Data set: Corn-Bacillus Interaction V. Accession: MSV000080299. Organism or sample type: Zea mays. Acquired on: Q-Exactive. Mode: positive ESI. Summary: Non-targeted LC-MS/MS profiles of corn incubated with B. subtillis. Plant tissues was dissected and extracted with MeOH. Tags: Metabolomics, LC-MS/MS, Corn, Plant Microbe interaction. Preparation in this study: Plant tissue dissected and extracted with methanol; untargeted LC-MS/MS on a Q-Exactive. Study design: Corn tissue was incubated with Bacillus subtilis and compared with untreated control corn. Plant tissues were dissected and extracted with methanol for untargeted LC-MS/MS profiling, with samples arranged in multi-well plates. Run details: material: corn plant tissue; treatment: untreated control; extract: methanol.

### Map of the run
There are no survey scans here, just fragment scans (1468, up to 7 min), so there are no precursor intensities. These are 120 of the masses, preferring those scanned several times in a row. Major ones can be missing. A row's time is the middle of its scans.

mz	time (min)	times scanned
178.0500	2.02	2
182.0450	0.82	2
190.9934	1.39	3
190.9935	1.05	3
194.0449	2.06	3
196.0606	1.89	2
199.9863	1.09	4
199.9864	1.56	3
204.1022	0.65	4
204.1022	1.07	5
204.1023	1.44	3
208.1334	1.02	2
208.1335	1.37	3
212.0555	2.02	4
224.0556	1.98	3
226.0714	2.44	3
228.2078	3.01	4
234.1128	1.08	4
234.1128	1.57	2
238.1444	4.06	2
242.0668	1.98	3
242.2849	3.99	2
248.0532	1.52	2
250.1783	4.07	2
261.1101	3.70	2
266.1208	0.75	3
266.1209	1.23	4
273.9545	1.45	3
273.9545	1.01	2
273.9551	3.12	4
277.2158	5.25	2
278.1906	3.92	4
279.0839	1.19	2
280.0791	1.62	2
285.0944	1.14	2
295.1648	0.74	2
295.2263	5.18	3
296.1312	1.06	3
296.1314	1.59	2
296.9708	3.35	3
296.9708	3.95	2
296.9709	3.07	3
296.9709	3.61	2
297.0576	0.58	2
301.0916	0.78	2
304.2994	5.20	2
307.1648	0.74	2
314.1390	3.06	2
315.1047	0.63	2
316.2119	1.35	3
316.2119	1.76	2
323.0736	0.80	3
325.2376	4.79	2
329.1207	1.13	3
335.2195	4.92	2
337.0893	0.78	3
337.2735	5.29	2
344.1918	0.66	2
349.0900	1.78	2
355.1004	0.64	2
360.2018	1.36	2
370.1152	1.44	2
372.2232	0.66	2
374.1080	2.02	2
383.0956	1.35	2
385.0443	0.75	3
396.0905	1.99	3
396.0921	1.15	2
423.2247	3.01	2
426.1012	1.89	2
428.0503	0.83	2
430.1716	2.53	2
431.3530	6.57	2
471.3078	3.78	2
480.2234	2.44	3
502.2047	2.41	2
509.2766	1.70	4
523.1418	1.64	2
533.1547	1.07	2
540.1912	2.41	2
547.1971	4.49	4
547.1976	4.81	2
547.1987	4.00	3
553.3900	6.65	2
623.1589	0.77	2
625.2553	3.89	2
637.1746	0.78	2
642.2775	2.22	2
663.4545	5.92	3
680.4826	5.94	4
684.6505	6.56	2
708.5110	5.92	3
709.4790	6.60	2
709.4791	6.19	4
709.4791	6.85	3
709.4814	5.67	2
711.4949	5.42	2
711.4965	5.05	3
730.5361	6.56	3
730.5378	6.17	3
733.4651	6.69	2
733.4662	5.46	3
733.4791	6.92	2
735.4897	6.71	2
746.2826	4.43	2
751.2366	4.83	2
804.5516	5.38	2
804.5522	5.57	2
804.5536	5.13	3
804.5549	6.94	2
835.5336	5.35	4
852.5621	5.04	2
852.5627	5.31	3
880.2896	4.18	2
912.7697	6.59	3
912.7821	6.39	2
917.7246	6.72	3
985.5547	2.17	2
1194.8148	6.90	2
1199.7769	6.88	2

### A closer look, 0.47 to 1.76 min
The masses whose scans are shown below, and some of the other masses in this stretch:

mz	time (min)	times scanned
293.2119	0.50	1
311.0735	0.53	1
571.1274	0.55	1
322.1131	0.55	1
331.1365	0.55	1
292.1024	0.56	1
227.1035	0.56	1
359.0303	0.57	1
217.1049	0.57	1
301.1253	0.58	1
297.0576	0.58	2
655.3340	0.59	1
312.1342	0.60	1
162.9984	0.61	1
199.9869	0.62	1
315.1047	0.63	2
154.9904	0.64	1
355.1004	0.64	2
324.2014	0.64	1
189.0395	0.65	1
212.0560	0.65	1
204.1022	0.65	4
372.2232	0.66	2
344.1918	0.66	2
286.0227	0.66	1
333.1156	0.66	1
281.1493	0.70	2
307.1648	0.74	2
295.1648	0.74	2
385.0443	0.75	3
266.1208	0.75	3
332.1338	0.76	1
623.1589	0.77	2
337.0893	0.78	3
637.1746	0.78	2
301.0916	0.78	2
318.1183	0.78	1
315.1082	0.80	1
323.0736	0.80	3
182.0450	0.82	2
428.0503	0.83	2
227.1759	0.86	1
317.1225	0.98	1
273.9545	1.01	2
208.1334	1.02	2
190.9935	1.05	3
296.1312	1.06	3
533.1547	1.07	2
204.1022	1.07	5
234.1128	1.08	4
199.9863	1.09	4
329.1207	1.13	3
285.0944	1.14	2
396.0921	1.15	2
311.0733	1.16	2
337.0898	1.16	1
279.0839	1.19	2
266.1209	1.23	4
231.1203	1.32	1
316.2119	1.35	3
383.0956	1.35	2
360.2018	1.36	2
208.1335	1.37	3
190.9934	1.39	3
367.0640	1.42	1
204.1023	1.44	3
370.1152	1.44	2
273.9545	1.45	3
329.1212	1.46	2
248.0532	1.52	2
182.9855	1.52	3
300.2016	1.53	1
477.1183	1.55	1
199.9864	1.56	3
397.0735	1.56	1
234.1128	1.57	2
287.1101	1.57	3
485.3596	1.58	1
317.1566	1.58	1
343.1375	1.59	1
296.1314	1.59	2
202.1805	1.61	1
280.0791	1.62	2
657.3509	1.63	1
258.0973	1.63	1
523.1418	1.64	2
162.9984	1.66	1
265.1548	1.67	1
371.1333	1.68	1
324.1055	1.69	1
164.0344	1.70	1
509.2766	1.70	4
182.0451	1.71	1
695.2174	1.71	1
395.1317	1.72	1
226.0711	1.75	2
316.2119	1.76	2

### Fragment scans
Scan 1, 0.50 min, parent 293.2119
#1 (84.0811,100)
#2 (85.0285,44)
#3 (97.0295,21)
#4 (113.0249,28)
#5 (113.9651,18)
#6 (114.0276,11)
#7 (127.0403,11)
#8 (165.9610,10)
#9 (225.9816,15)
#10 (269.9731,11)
Fragments with one fitting formula: 85.0285 C4H5O2+, 84.0811 C5H10N+. Possible markers: 84.0811 (lysine or pipecolate immonium).

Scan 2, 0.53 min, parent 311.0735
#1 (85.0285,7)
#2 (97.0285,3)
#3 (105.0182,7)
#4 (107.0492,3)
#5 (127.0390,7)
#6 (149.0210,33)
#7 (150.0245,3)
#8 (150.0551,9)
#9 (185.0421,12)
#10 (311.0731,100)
Tentative composition C12H16NaO8+. Possibly formed in the source. Estimated probability 0.51.
Peaks:
  85.0285 C4H5O2+
  97.0285 C5H5O2+
  105.0182 C3H5O4+
  107.0492 C7H7O+
  127.0390 C6H7O3+
  149.0210 C6H6NaO3+
  185.0421 C6H10NaO5+
  311.0731 precursor

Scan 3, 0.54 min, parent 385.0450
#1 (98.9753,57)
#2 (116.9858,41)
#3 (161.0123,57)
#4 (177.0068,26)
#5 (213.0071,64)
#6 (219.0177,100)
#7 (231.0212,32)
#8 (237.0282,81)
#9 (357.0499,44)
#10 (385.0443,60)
Reads as metal adduct ion. Estimated probability 0.56.

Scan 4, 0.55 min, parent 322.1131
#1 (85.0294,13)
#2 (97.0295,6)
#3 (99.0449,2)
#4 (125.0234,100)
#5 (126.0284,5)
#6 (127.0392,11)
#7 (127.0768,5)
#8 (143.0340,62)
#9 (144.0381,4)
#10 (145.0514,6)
Fragments with one fitting formula: 145.0514 C7H5N4+, 143.0340 C6H7O4+, 127.0392 C6H7O3+, 125.0234 C6H5O3+.

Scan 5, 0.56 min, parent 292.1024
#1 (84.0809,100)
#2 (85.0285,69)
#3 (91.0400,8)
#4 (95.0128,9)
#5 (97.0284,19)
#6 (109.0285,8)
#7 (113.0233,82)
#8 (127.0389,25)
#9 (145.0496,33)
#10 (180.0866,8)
Tentative composition C11H18NO8+. Estimated probability 0.83.
Peaks:
  85.0285 C4H5O2+
  91.0400 C3H7O3+
  95.0128 C5H3O2+
  97.0284 C5H5O2+
  109.0285 C6H5O2+
  113.0233 C5H5O3+
  127.0389 C6H7O3+
  145.0496 C6H9O4+
  180.0866 C6H14NO5+

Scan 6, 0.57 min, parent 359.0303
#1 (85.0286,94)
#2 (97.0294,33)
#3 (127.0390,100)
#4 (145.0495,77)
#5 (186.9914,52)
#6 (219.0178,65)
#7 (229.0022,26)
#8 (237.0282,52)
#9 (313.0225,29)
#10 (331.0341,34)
Fragments with one fitting formula: 145.0495 C6H9O4+, 127.0390 C6H7O3+, 85.0286 C4H5O2+.

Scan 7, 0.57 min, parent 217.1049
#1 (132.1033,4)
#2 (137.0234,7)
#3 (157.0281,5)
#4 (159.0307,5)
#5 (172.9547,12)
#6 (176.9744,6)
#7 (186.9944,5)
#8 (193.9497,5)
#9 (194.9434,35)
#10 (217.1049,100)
Reads as inorganic or metal-containing ion. This scan alone may not settle the call. Estimated probability 0.78.

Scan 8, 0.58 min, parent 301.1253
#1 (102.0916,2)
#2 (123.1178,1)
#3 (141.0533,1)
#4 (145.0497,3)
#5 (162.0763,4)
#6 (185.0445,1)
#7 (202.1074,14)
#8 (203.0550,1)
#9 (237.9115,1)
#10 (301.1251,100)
Fragments with one fitting formula: 162.0763 C6H12NO4+, 145.0497 C6H9O4+, 102.0916 C5H12NO+.

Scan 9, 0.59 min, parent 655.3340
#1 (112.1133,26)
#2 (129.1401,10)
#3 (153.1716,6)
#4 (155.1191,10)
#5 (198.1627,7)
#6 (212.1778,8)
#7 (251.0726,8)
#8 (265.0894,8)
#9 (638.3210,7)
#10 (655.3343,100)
Composition C34H47N4O9+; not identified further. This scan alone may not settle the call.

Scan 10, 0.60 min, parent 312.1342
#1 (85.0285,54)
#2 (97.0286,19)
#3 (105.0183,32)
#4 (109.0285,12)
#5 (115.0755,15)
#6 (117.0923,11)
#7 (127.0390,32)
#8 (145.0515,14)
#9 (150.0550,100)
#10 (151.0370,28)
Fragments with one fitting formula: 145.0515 C7H5N4+, 127.0390 C6H7O3+, 115.0755 C6H11O2+, 109.0285 C6H5O2+, 105.0183 C3H5O4+, 97.0286 C5H5O2+, 85.0285 C4H5O2+. Candidate ion formulas, none certain: C17H18N3O3+ 0.14.

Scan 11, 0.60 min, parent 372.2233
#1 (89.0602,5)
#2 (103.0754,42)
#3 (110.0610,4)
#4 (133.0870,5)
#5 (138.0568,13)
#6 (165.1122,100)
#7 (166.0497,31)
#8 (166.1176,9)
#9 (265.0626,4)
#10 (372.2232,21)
Fragments with one fitting formula: 165.1122 C7H17O4+, 103.0754 C5H11O2+.

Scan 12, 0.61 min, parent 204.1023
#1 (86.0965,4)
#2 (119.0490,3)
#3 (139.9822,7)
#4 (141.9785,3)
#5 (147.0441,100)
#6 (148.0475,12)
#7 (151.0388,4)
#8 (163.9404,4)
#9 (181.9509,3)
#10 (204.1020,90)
Tentative composition C12H14NO2+. Estimated probability 0.82.
Peaks:
  147.0441 C9H7O2+ loss of C3H7N
  204.1020 precursor

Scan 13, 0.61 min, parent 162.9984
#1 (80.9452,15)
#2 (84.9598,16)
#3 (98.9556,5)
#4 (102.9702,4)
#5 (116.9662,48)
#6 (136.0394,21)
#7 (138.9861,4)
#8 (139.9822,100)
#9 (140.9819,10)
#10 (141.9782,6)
Reads as inorganic or metal-containing ion. Estimated probability 0.80.

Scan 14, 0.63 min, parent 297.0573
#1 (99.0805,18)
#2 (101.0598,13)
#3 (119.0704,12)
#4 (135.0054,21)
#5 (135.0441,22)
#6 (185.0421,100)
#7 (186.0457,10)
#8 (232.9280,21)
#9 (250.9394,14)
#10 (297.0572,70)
C11H14NaO8+; most likely C11H14O8 as [M+Na]+. No structure assigned. Estimated probability 0.78.
Peaks:
  99.0805 C6H11O+
  101.0598 C5H9O2+
  119.0704 C5H11O3+
  135.0054 C5H4NaO3+
  135.0441 C8H7O2+
  185.0421 C6H10NaO5+
  297.0572 precursor
Structure candidates for C11H14O8 [M+Na]+, most likely first:
  O=C(OC1OC(CO)C(O)C(O)C1O)c1ccco1 (in silico), p=11%
  Erigeroside, O=c1ccocc1OC1OC(CO)C(O)C(O)C1O, p=5%
  other, p=84%

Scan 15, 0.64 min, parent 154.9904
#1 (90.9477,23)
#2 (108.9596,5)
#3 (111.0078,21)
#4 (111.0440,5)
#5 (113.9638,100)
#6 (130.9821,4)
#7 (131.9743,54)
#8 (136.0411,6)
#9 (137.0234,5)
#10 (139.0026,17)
Reads as inorganic or metal-containing ion. Estimated probability 0.80.

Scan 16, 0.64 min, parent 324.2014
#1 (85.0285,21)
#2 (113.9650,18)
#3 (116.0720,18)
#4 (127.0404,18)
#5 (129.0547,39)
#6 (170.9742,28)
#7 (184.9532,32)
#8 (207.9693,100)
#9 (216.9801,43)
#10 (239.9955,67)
Composition C13H27N5NaO3+; not identified further. This ion alone may not settle the call. Much of the strong signal is not assigned to this ion.

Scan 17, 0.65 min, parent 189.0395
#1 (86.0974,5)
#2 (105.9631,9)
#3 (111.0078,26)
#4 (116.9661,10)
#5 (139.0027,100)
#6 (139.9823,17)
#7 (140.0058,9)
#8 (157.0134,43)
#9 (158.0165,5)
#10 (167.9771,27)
C7H9O6+; most likely C7H8O6 as [M+H]+. No structure assigned. This scan alone may not settle the call. Estimated probability 0.90.
Peaks:
  111.0078 C5H3O3+ loss of C2H6O3
  157.0134 C6H5O5+ loss of CH4O
Structure candidates for C7H8O6 [M+H]+, most likely first:
  2-(2-methoxy-2-oxoethylidene)butanedioic acid, COC(=O)C=C(CC(=O)O)C(=O)O, p=23%
  3-(methoxycarbonyl)pent-2-enedioic acid, COC(=O)C(=CC(=O)O)CC(=O)O, p=12%
  other, p=65%

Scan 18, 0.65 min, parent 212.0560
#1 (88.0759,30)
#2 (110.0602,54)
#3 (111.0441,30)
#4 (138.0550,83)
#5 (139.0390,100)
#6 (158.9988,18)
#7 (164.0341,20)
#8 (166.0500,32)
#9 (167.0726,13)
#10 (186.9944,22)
[M+H]+ of C9H9NO5, probably DIMBOA, COc1ccc2c(c1)OC(O)C(=O)N2O. Estimated probability 0.70.
Peaks:
  110.0602 C6H8NO+
  111.0441 C6H7O2+
  138.0550 C7H8NO2+ loss of C2H2O3
  139.0390 C7H7O3+ loss of C2H3NO2
  164.0341 C8H6NO3+ loss of CH4O2
  166.0500 C8H8NO3+ loss of CH2O2
Structure candidates for C9H9NO5 [M+H]+, most likely first:
  DIMBOA, COc1ccc2c(c1)OC(O)C(=O)N2O, p=70%
  2,5-dihydroxy-7-methoxy-4H-1,4-benzoxazin-3-one, COc1cc(O)c2c(c1)OC(O)C(=O)N2, p=3%
  other, p=27%

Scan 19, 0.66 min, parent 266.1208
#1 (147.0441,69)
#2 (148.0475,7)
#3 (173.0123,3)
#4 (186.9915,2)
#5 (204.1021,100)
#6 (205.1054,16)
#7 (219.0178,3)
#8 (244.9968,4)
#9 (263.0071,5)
C14H20NO2S+; most likely C14H20NO2S as [M]+. No structure assigned. Estimated probability 0.86.
Peaks:
  147.0441 C9H7O2+
  204.1021 C12H14NO2+ loss of C2H6S
Structure candidates for C14H20NO2S [M]+, most likely first:
  C[S+](C)CCCNC(=O)C=Cc1ccc(O)cc1 (in silico), p=24%
  other, p=76%

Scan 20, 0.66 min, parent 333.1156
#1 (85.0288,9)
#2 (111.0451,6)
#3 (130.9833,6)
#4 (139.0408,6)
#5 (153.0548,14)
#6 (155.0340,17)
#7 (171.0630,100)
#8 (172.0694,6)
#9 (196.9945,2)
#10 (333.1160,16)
C12H22NaO9+; most likely C12H22O9 as [M+Na]+. No structure assigned. Estimated probability 0.80.
Peaks:
  85.0288 C4H5O2+
  153.0548 C8H9O3+
  155.0340 C7H7O4+
  171.0630 C6H12NaO4+
  333.1160 precursor

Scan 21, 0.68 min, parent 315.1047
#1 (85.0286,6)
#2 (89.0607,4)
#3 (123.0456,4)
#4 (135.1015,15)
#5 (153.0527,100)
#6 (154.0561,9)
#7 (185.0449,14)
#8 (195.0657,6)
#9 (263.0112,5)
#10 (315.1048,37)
Tentative composition C12H20NaO8+. This scan alone may not settle the call. Estimated probability 0.70.
Peaks:
  85.0286 C4H5O2+
  89.0607 C4H9O2+
  135.1015 C6H15O3+
  153.0527 C6H10NaO3+
  185.0449 C8H9O5+
  195.0657 C10H11O4+
  315.1048 precursor

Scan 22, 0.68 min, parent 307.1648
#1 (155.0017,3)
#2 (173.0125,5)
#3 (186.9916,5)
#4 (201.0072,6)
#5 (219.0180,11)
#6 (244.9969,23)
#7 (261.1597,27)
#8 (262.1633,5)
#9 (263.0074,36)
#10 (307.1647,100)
Probably not a sample metabolite as such: calcium adduct ion, CaC10H27N4O4+. Estimated probability 0.60.

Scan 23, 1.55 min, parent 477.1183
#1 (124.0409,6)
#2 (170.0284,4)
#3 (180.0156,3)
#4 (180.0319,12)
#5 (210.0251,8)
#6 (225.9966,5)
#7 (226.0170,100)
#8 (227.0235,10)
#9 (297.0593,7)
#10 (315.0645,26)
C18H25N2O11S+; most likely C18H24N2O11S as [M+H]+. No structure assigned. Estimated probability 0.74.
Peaks:
  210.0251 C5H8NO8+
  226.0170 C9H8NO4S+
  315.0645 C12H15N2O6S+

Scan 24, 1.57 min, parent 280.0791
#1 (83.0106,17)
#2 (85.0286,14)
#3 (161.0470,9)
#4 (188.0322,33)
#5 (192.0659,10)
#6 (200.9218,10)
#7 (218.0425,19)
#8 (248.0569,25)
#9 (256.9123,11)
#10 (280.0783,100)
Tentative composition C11H15NNaO6+. This scan alone may not settle the call. Estimated probability 0.76.
Peaks:
  83.0106 C2H4NaO2+
  85.0286 C4H5O2+
  161.0470 C9H7NO2+•
  188.0322 C8H7NNaO3+ loss of C3H8O3
  192.0659 C10H10NO3+
  218.0425 C9H9NNaO4+ loss of C2H6O2
  280.0783 precursor

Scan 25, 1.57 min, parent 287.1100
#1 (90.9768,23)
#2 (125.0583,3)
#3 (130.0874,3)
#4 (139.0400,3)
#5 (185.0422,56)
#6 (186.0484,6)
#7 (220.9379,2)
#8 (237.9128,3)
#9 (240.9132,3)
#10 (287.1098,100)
C11H20NaO7+; most likely C11H20O7 as [M+Na]+. No structure assigned. This scan alone may not settle the call. Estimated probability 0.77.
Peaks:
  125.0583 C5H10NaO2+
  139.0400 C7H7O3+
  185.0422 C6H10NaO5+
  287.1098 precursor

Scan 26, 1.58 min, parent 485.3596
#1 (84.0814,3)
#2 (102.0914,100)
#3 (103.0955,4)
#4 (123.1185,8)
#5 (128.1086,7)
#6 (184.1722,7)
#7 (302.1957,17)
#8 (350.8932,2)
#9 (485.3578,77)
[M+H]+ of C26H48N2O6; best candidate, uncertain: CC1(C)CC(OC(=O)CCC(=O)OC2CC(C)(C)N(CCO)C(C)(C)C2)CC(C)(C)N1CCO. This scan alone may not settle the call. Estimated probability 0.58.
Peaks:
  102.0914 C5H12NO+
  302.1957 C15H28NO5+
  485.3578 precursor
Structure candidates for C26H48N2O6 [M+H]+, most likely first:
  CC1(C)CC(OC(=O)CCC(=O)OC2CC(C)(C)N(CCO)C(C)(C)C2)CC(C)(C)N1CCO, p=58%
  CCON1C(C)(C)CC(OC(=O)CCC(=O)OC2CC(C)(C)N(OCC)C(C)(C)C2)CC1(C)C, p=4%
  other, p=38%

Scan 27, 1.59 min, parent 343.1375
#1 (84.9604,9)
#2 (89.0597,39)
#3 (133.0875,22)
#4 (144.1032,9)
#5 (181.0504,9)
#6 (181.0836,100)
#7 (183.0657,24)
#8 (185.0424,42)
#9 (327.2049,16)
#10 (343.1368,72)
Neutral losses: C6H10O5 to 181.0836. Fragments with one fitting formula: 89.0597 C4H9O2+. Possible markers: 89.0597 (polyethylene glycol unit).

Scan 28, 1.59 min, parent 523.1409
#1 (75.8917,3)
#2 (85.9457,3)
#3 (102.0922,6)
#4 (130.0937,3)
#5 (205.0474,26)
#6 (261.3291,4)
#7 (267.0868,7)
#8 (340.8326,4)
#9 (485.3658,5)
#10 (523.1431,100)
Tentative composition C22H28NaO13+. This scan alone may not settle the call. Estimated probability 0.74.
Peaks:
  205.0474 C9H10NaO4+
  267.0868 C13H15O6+
  523.1431 precursor

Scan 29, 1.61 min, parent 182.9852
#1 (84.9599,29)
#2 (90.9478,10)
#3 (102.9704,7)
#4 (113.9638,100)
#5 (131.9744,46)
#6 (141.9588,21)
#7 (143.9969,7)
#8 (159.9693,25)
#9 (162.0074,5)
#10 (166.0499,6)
Reads as inorganic or metal-containing ion. Estimated probability 0.80.

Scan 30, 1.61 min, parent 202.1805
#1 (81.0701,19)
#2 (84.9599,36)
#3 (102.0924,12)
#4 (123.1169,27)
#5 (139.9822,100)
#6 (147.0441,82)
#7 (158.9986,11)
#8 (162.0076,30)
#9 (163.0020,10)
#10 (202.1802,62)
Composition C11H24NO2+; not identified further. Much of the strong signal is not assigned to this ion.

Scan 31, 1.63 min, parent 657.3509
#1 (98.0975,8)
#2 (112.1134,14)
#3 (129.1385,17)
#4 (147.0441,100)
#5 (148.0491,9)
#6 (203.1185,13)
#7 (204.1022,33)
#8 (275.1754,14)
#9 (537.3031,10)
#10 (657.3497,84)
Tentative composition C34H49N4O9+. Estimated probability 0.74.
Peaks:
  129.1385 C7H17N2+
  147.0441 C9H7O2+
  203.1185 C12H15N2O+
  204.1022 C12H14NO2+
  275.1754 C16H23N2O2+
  657.3497 precursor
Structure candidates for C34H48N4O9 [M+H]+, most likely first:
  O=C1CC(c2ccc(O)cc2)NCCCNCCCCN(C(=O)C=Cc2ccc(OC3OC(CO)C(O)C(O)C3O)cc2)CCCN1 (in silico), p=11%
  O=C1CC(c2ccc(OC3OC(CO)C(O)C(O)C3O)cc2)NCCCNCCCCN(C(=O)C=Cc2ccc(O)cc2)CCCN1 (in silico), p=3%
  other, p=86%

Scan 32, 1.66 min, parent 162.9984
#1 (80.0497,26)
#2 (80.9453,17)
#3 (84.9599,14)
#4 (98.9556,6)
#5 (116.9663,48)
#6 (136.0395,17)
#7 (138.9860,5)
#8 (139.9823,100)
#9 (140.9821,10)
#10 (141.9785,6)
Reads as inorganic or metal-containing ion. Estimated probability 0.80.

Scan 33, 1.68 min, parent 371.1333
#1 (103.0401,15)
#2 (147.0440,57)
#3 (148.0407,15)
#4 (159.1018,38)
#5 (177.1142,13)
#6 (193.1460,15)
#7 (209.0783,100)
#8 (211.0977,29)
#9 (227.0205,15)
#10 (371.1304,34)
Fragments with one fitting formula: 159.1018 C8H15O3+.

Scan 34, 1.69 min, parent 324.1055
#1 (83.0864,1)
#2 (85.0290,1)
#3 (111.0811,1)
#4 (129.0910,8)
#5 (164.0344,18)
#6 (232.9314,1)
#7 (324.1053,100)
C13H19NNaO7+; most likely C13H19NO7 as [M+Na]+. No structure assigned. This ion alone may not settle the call. Estimated probability 0.89.
Peaks:
  83.0864 C6H11+
  85.0290 C4H5O2+
  111.0811 C7H11O+
  129.0910 C7H13O2+
  164.0344 C8H6NO3+
  324.1053 precursor

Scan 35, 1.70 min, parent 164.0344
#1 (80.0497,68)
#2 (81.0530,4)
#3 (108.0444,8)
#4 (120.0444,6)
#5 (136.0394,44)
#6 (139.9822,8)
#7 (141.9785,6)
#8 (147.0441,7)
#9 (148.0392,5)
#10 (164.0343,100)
Tentative composition C8H6NO3+. This scan alone may not settle the call. Estimated probability 0.76.
Peaks:
  80.0497 C5H6N+ loss of C3O3
  108.0444 C6H6NO+ loss of C2O2
  120.0444 C7H6NO+ loss of CO2
  136.0394 C7H6NO2+ loss of CO
  164.0343 precursor

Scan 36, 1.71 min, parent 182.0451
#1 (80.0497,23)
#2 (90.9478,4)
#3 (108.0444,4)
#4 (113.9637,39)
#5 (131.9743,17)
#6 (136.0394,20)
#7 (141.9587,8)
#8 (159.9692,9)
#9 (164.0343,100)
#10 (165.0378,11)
Likely DIBOA, O=C1C(O)Oc2ccccc2N1O or a close isomer (C8H7NO4, [M+H]+). Estimated probability 0.74.
Peaks:
  80.0497 C5H6N+
  108.0444 C6H6NO+ loss of C2H2O3
  136.0394 C7H6NO2+ loss of CH2O2
  164.0343 C8H6NO3+ loss of H2O
Structure candidates for C8H7NO4 [M+H]+, most likely first:
  DIBOA, O=C1C(O)Oc2ccccc2N1O, p=37%
  O=C1Nc2ccc(O)cc2OC1O, p=4%
  other, p=59%

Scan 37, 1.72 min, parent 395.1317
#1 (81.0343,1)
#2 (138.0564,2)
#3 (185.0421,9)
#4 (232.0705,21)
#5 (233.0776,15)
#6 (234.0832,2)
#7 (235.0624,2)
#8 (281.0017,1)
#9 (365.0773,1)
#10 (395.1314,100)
Likely Syringin, COc1cc(C=CCO)cc(OC)c1OC1OC(CO)C(O)C(O)C1O or a close isomer (C17H24O9, [M+Na]+). Estimated probability 0.88. Likely class: Organooxygen compounds.
Peaks:
  81.0343 C5H5O+
  185.0421 C6H10NaO5+
  232.0705 C11H13NaO4+•
  395.1314 precursor

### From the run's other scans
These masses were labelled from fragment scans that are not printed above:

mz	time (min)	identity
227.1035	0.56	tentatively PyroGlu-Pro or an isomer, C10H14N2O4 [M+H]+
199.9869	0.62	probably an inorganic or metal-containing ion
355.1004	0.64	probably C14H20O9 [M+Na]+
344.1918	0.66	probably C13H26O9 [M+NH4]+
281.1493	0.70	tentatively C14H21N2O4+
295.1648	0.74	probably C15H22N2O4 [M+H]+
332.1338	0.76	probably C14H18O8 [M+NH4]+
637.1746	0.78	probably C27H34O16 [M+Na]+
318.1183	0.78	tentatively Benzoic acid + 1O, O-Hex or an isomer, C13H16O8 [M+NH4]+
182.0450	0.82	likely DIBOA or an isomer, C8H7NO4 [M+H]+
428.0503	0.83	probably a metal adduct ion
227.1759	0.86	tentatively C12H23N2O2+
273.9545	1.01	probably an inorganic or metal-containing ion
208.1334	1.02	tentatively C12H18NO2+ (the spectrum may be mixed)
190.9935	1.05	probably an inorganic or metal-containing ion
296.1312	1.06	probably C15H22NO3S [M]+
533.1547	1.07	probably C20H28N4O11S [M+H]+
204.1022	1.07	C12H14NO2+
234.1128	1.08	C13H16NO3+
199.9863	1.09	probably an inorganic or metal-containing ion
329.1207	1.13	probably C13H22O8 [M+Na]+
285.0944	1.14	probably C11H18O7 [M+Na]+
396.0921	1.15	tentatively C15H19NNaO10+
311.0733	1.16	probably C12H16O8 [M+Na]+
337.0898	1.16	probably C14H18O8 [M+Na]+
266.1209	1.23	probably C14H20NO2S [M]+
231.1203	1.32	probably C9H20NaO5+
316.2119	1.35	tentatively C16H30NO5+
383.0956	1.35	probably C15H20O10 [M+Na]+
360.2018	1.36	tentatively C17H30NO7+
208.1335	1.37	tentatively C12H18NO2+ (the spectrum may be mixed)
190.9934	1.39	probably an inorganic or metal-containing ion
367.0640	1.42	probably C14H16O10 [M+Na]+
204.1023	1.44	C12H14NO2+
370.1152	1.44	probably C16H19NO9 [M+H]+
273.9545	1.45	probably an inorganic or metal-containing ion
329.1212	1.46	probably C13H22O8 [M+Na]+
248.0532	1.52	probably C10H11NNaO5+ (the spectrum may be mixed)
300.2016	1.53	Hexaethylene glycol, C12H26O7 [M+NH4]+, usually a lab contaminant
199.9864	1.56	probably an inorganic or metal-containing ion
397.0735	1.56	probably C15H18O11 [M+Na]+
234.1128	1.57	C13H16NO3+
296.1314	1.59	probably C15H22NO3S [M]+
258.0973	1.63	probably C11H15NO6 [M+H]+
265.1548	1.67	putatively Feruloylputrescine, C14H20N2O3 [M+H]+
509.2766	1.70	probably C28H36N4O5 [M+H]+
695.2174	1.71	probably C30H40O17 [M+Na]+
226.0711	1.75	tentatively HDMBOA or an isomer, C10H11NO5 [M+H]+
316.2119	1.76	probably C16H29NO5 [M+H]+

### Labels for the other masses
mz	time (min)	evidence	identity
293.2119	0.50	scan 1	unknown
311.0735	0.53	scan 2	tentatively C12H16NaO8+
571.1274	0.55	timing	probably [2M+Na]+ of the molecule that gives 297.0576 (C11H14O8)
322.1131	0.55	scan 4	unknown
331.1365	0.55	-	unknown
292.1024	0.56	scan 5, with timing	probably [M+NH4]+ of the molecule that gives 297.0576 (C11H14O8)
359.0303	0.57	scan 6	unknown
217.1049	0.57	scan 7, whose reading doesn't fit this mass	unknown
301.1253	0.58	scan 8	unknown
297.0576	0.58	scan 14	probably C11H14O8 [M+Na]+
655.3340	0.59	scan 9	probably C34H47N4O9+
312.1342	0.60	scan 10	unknown
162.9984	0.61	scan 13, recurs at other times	probably an inorganic or metal-containing ion (perhaps background, or a peak's tail)
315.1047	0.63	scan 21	tentatively C12H20NaO8+
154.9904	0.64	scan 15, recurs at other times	probably an inorganic or metal-containing ion (perhaps background, or a peak's tail)
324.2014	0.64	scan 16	probably C13H27N5NaO3+ (the spectrum may be mixed)
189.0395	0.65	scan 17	probably C7H8O6 [M+H]+
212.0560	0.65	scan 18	likely DIMBOA, C9H9NO5 [M+H]+
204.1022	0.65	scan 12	tentatively C12H14NO2+
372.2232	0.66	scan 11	unknown
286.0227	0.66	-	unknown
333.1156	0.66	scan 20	probably C12H22O9 [M+Na]+
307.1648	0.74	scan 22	probably a calcium adduct ion
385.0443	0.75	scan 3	probably a metal adduct ion
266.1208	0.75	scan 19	probably C14H20NO2S [M]+
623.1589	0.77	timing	probably [2M+Na]+ of the molecule that gives 318.1183 (tentatively Benzoic acid + 1O, O-Hex or an isomer)
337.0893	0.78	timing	probably [M+Na]+ of the molecule that gives 332.1338 (C14H18O8)
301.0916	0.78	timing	probably [M+H]+ of the molecule that gives 318.1183 (tentatively Benzoic acid + 1O, O-Hex or an isomer)
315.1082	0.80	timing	probably [M+H]+ of the molecule that gives 332.1338 (C14H18O8)
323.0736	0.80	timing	probably [M+Na]+ of the molecule that gives 318.1183 (tentatively Benzoic acid + 1O, O-Hex or an isomer)
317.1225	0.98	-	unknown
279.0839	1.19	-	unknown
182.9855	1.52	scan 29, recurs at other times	probably an inorganic or metal-containing ion (perhaps background, or a peak's tail)
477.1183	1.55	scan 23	probably C18H24N2O11S [M+H]+
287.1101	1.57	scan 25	probably C11H20O7 [M+Na]+
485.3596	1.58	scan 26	tentatively CC1(C)CC(OC(=O)CCC(=O)OC2CC(C)(C)N(CCO)C(C)(C)C2)CC(C)(C)N1CCO, C26H48N2O6 [M+H]+, usually a lab contaminant
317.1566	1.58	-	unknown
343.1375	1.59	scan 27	unknown
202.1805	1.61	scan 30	probably C11H24NO2+ (the spectrum may be mixed)
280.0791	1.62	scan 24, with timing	probably [M+Na]+ of the molecule that gives 258.0973 (C11H15NO6)
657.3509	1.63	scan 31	tentatively C34H49N4O9+
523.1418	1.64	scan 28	tentatively C22H28NaO13+
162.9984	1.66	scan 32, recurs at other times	probably an inorganic or metal-containing ion (perhaps background, or a peak's tail)
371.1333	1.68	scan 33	unknown
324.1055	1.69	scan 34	probably C13H19NO7 [M+Na]+
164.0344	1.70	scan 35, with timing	probably [M+H-H2O]+ of the molecule that gives 182.0451 (likely DIBOA or an isomer)
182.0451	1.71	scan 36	likely DIBOA or an isomer, C8H7NO4 [M+H]+
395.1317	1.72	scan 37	likely Syringin or an isomer, C17H24O9 [M+Na]+

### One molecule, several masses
- At 0.58 min, 3 masses probably come from one molecule, C11H14O8: 297.0576 [M+Na]+, 292.1024 [M+NH4]+ and 571.1274 [2M+Na]+.
- At 0.76 min, 3 masses probably come from one molecule, C14H18O8: 332.1338 [M+NH4]+, 315.1082 [M+H]+ and 337.0893 [M+Na]+.
- At 0.78 min, 4 masses probably come from one molecule, tentatively Benzoic acid + 1O, O-Hex or an isomer (C13H16O8): 318.1183 [M+NH4]+, 301.0916 [M+H]+, 323.0736 [M+Na]+ and 623.1589 [2M+Na]+.
- At 1.63 min, 2 masses probably come from one molecule, C11H15NO6: 258.0973 [M+H]+ and 280.0791 [M+Na]+.
- At 1.71 min, 2 masses probably come from one molecule, likely DIBOA or an isomer (C8H7NO4): 182.0451 [M+H]+ and 164.0344 [M+H-H2O]+.